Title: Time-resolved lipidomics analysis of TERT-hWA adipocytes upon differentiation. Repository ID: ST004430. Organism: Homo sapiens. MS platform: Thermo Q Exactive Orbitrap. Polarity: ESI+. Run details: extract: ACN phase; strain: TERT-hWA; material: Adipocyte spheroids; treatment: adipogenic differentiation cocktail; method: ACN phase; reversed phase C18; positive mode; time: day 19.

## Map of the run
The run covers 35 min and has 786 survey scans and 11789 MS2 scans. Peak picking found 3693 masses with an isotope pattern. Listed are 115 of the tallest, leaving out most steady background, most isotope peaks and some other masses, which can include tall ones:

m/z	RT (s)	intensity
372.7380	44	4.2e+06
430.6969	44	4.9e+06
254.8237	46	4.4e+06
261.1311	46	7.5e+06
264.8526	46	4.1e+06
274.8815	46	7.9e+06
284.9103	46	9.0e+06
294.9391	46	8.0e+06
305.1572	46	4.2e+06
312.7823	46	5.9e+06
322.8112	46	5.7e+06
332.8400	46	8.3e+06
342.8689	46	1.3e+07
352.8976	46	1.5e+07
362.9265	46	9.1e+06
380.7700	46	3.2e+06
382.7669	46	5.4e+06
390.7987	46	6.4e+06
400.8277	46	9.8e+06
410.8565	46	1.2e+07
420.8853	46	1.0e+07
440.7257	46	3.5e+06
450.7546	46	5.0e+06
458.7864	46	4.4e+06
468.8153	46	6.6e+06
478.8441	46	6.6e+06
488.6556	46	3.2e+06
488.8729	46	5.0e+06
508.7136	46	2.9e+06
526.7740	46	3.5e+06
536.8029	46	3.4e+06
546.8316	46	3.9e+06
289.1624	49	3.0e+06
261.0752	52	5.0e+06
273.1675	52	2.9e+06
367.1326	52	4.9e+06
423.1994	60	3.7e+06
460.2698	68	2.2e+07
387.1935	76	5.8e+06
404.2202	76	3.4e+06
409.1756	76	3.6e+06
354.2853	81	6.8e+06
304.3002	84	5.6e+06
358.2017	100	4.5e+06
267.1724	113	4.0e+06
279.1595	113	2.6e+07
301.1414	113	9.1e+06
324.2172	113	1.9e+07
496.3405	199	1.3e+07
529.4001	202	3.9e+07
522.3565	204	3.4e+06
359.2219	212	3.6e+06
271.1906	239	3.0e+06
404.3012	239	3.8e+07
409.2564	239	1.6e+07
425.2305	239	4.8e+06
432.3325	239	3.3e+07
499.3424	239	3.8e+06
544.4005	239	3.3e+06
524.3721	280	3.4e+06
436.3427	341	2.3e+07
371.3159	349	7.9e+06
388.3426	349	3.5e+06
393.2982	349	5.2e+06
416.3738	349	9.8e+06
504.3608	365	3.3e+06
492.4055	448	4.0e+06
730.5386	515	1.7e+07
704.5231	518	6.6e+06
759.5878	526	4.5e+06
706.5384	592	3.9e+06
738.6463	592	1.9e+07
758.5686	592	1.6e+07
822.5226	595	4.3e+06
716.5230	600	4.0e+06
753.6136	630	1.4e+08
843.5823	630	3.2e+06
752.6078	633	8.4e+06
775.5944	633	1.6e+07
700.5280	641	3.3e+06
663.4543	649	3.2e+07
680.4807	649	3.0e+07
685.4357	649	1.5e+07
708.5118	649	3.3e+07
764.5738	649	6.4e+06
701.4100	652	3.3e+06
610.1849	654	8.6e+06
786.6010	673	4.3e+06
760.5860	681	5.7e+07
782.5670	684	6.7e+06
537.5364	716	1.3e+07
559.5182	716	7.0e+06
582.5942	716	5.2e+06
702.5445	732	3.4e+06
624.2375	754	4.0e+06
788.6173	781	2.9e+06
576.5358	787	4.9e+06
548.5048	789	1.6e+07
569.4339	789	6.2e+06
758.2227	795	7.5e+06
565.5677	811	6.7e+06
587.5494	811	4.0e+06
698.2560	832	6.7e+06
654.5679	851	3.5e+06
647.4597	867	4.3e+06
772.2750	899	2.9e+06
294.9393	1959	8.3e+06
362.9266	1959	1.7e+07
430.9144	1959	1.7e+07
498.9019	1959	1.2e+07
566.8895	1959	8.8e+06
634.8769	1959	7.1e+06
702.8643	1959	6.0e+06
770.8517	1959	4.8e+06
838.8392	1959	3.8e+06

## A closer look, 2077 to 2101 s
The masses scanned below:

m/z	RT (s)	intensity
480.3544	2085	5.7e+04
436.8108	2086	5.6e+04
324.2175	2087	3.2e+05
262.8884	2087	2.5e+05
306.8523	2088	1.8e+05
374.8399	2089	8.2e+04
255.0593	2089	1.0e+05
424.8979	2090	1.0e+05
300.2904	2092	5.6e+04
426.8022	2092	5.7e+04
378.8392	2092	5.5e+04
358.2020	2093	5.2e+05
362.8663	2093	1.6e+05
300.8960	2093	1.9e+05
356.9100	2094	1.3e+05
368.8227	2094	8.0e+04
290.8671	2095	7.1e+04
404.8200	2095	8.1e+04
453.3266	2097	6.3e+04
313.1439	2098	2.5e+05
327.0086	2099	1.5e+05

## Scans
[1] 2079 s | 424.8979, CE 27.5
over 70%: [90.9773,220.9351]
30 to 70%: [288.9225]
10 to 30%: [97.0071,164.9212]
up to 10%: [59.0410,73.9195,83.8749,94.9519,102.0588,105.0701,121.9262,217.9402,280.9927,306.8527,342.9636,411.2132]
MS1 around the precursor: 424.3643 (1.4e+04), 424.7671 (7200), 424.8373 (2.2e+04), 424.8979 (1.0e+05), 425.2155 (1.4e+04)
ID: Reads as inorganic or metal-containing ion. This scan alone may not settle the call.

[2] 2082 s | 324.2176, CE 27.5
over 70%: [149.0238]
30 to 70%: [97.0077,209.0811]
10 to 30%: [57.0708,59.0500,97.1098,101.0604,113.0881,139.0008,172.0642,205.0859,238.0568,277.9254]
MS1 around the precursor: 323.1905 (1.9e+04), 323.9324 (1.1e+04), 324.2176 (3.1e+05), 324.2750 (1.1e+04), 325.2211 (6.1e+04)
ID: Ion C18H30NO4+, likely [M+NH4]+ of C18H26O4; structure open. Likely class: Benzene and substituted derivatives. This scan alone may not settle the call.
Peak formulas, by exact mass:
- 57.0708 C4H9+
- 59.0500 C3H7O+
- 101.0604 C5H9O2+
- 149.0238 C8H5O3+
- 209.0811 C11H13O4+

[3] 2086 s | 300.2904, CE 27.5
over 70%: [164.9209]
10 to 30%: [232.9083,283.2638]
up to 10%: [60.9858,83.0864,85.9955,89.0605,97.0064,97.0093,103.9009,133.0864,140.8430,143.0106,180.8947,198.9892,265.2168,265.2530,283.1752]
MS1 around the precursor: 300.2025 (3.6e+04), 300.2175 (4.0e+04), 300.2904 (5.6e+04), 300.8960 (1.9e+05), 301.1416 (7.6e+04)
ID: Tentative composition C18H38NO2+. Some main peaks are unassigned, so the spectrum may be mixed. The spectrum may be mixed.

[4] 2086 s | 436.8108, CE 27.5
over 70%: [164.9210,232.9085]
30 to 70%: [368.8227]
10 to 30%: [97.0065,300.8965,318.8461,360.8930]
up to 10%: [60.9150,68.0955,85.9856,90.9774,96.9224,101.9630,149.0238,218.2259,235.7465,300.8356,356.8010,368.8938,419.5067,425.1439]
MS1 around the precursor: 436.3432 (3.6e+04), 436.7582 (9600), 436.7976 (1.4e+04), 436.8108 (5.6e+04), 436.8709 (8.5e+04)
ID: Reads as inorganic or metal-containing ion. The spectrum may be mixed.

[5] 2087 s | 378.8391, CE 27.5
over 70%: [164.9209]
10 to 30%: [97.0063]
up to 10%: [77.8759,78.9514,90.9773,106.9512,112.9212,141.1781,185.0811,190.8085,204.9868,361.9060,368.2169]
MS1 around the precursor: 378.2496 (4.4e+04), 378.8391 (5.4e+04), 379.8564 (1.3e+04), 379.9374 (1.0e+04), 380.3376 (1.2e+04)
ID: Reads as inorganic or metal-containing ion. This scan alone may not settle the call.

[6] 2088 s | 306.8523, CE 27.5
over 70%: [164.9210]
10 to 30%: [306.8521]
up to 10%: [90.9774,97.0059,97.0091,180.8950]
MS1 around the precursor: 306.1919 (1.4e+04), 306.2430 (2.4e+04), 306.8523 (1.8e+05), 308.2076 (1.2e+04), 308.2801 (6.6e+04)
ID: Reads as inorganic or metal-containing ion.

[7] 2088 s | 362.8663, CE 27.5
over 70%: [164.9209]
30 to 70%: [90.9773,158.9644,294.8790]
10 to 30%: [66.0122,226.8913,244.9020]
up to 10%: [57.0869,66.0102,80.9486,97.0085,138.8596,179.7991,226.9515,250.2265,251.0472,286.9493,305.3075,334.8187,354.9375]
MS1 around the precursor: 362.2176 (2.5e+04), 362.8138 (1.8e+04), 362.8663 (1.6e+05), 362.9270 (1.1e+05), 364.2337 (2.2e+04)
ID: Reads as inorganic or metal-containing ion. The spectrum may be mixed.

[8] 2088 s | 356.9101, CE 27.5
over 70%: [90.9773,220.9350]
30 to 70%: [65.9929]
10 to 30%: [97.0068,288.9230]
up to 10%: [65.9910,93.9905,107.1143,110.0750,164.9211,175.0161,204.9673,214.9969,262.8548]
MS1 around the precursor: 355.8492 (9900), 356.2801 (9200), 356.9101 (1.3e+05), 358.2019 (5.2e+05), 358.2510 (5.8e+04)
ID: Reads as inorganic or metal-containing ion. This scan alone may not settle the call.

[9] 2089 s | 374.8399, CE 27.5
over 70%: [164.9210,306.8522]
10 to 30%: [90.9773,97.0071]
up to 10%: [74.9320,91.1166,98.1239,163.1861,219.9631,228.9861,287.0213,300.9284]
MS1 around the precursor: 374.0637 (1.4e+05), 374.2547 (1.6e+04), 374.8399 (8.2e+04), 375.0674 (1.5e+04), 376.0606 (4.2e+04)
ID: Reads as inorganic or metal-containing ion.

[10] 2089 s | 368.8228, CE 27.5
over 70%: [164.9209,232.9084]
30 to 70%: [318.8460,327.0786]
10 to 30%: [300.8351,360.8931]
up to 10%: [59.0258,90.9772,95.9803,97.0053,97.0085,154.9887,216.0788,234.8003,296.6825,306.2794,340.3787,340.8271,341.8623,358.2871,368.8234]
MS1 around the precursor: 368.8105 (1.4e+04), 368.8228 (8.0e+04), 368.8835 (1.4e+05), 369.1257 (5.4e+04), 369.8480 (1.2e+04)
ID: Reads as inorganic or metal-containing ion. The spectrum may be mixed.

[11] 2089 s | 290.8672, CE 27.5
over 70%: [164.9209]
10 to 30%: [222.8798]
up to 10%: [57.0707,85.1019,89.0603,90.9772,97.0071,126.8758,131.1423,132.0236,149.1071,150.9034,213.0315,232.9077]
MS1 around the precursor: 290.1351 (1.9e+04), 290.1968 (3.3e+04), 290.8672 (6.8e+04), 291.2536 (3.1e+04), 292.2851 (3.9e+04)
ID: Reads as inorganic or metal-containing ion.

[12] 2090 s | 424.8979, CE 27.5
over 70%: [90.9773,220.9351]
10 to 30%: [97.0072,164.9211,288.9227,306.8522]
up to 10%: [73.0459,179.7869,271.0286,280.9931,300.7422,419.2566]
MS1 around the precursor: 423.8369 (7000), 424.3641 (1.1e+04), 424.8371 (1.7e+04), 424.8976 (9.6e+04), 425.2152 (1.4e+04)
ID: Reads as inorganic or metal-containing ion. This scan alone may not settle the call.

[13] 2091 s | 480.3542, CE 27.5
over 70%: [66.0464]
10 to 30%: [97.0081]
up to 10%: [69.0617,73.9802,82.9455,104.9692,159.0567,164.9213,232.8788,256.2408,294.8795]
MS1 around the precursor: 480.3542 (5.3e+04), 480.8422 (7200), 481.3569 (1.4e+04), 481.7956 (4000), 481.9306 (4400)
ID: Formula candidates: C24H50NO8+, score 0.24.

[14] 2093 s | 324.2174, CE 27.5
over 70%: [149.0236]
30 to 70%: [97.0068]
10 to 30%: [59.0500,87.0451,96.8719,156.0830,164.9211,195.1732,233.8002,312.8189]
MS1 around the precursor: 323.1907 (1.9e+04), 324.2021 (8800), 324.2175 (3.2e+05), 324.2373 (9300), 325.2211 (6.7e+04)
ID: Tentative composition C18H30NO4+. Some main peaks are unassigned, so the spectrum may be mixed.

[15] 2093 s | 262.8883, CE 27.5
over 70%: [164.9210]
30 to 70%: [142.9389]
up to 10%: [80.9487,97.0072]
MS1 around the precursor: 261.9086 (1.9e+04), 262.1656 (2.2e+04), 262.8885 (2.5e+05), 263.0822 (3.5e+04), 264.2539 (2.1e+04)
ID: Reads as inorganic or metal-containing ion.

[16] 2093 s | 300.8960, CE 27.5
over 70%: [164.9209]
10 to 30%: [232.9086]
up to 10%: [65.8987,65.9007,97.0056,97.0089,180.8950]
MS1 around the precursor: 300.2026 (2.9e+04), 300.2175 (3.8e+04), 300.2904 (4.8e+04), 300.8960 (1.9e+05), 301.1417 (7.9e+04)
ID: Reads as inorganic or metal-containing ion.

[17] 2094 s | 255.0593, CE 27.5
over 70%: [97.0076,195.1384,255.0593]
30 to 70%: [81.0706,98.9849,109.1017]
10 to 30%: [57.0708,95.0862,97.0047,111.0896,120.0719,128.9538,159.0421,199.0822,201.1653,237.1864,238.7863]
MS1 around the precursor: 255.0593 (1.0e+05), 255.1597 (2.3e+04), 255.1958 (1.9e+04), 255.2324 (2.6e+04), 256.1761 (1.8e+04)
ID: Unassigned.

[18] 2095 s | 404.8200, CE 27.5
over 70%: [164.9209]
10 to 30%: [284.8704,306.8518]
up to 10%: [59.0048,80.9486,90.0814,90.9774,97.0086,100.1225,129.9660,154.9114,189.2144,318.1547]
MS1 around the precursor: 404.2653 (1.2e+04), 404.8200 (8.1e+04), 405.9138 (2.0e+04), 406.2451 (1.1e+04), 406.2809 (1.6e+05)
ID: Reads as inorganic or metal-containing ion.

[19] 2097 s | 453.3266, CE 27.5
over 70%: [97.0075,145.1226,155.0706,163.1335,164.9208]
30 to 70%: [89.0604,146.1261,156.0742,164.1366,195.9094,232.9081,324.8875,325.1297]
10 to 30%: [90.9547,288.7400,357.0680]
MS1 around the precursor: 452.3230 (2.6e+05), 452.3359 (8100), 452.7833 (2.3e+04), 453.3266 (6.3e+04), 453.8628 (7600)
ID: Tentative composition C22H46NO8+. What was isolated is the M+1 isotope of that ion.

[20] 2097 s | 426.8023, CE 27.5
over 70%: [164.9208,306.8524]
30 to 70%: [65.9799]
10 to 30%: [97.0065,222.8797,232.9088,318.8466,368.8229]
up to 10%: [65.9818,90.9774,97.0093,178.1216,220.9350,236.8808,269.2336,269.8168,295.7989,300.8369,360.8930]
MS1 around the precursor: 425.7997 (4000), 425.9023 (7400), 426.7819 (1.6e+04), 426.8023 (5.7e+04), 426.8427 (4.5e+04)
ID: Reads as inorganic or metal-containing ion. The spectrum may be mixed.

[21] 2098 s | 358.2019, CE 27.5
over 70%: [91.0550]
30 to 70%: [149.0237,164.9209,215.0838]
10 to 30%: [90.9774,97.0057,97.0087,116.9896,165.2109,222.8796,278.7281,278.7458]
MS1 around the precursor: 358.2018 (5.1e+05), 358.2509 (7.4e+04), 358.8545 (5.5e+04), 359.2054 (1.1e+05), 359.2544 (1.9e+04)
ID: Tentative composition C21H28NO4+. This scan alone may not settle the call. Some main peaks are unassigned, so the spectrum may be mixed.

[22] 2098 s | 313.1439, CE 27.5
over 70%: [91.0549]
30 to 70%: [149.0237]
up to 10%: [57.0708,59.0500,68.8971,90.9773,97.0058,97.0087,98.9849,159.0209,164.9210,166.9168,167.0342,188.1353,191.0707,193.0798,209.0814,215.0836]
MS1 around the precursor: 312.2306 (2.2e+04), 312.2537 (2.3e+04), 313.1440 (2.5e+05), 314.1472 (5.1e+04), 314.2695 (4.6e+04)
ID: [M+H]+ of C19H20O4; probably Benzyl butyl phthalate, CCCCOC(=O)c1ccccc1C(=O)OCc1ccccc1 or a near isomer. Likely class: Benzene and substituted derivatives.
Peak formulas, by exact mass:
- 91.0549 C7H7+
- 149.0237 C8H5O3+
- 209.0814 C11H13O4+

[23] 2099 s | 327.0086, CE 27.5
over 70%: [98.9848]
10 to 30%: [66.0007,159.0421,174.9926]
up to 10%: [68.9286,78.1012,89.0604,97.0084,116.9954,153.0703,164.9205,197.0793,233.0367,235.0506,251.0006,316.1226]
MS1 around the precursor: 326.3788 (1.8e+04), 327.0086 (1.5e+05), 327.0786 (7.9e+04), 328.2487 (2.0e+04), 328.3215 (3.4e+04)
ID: Tentative composition C9H19Cl3O4P+.

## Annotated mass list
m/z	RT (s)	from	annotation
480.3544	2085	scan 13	no label
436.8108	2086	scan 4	probably an inorganic or metal-containing ion
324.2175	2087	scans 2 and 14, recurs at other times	probably C18H26O4 [M+NH4]+ (perhaps background, or a peak's tail)
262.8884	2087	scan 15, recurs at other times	probably an inorganic or metal-containing ion (perhaps background, or a peak's tail)
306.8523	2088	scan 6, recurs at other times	probably an inorganic or metal-containing ion (perhaps background, or a peak's tail)
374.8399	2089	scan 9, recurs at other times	probably an inorganic or metal-containing ion (perhaps background, or a peak's tail)
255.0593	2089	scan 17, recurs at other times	no label (perhaps background, or a peak's tail)
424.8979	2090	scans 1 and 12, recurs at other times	probably an inorganic or metal-containing ion (perhaps background, or a peak's tail)
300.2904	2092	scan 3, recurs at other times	tentatively C18H38NO2+ (the spectrum may be mixed) (perhaps background, or a peak's tail)
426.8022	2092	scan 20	probably an inorganic or metal-containing ion
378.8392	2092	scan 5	probably an inorganic or metal-containing ion
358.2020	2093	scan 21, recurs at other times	tentatively C21H28NO4+ (the spectrum may be mixed) (perhaps background, or a peak's tail)
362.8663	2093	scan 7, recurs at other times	probably an inorganic or metal-containing ion (perhaps background, or a peak's tail)
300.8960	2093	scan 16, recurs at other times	probably an inorganic or metal-containing ion (perhaps background, or a peak's tail)
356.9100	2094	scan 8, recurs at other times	probably an inorganic or metal-containing ion (perhaps background, or a peak's tail)
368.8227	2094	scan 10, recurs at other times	probably an inorganic or metal-containing ion (perhaps background, or a peak's tail)
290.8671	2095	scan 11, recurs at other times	probably an inorganic or metal-containing ion (perhaps background, or a peak's tail)
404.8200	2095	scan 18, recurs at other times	probably an inorganic or metal-containing ion (perhaps background, or a peak's tail)
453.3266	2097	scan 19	perhaps an isotope peak of C22H46NO8+
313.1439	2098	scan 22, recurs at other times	likely Benzyl butyl phthalate or an isomer, C19H20O4 [M+H]+, usually a lab contaminant (perhaps background, or a peak's tail)
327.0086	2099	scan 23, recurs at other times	tentatively C9H19Cl3O4P+ (perhaps background, or a peak's tail)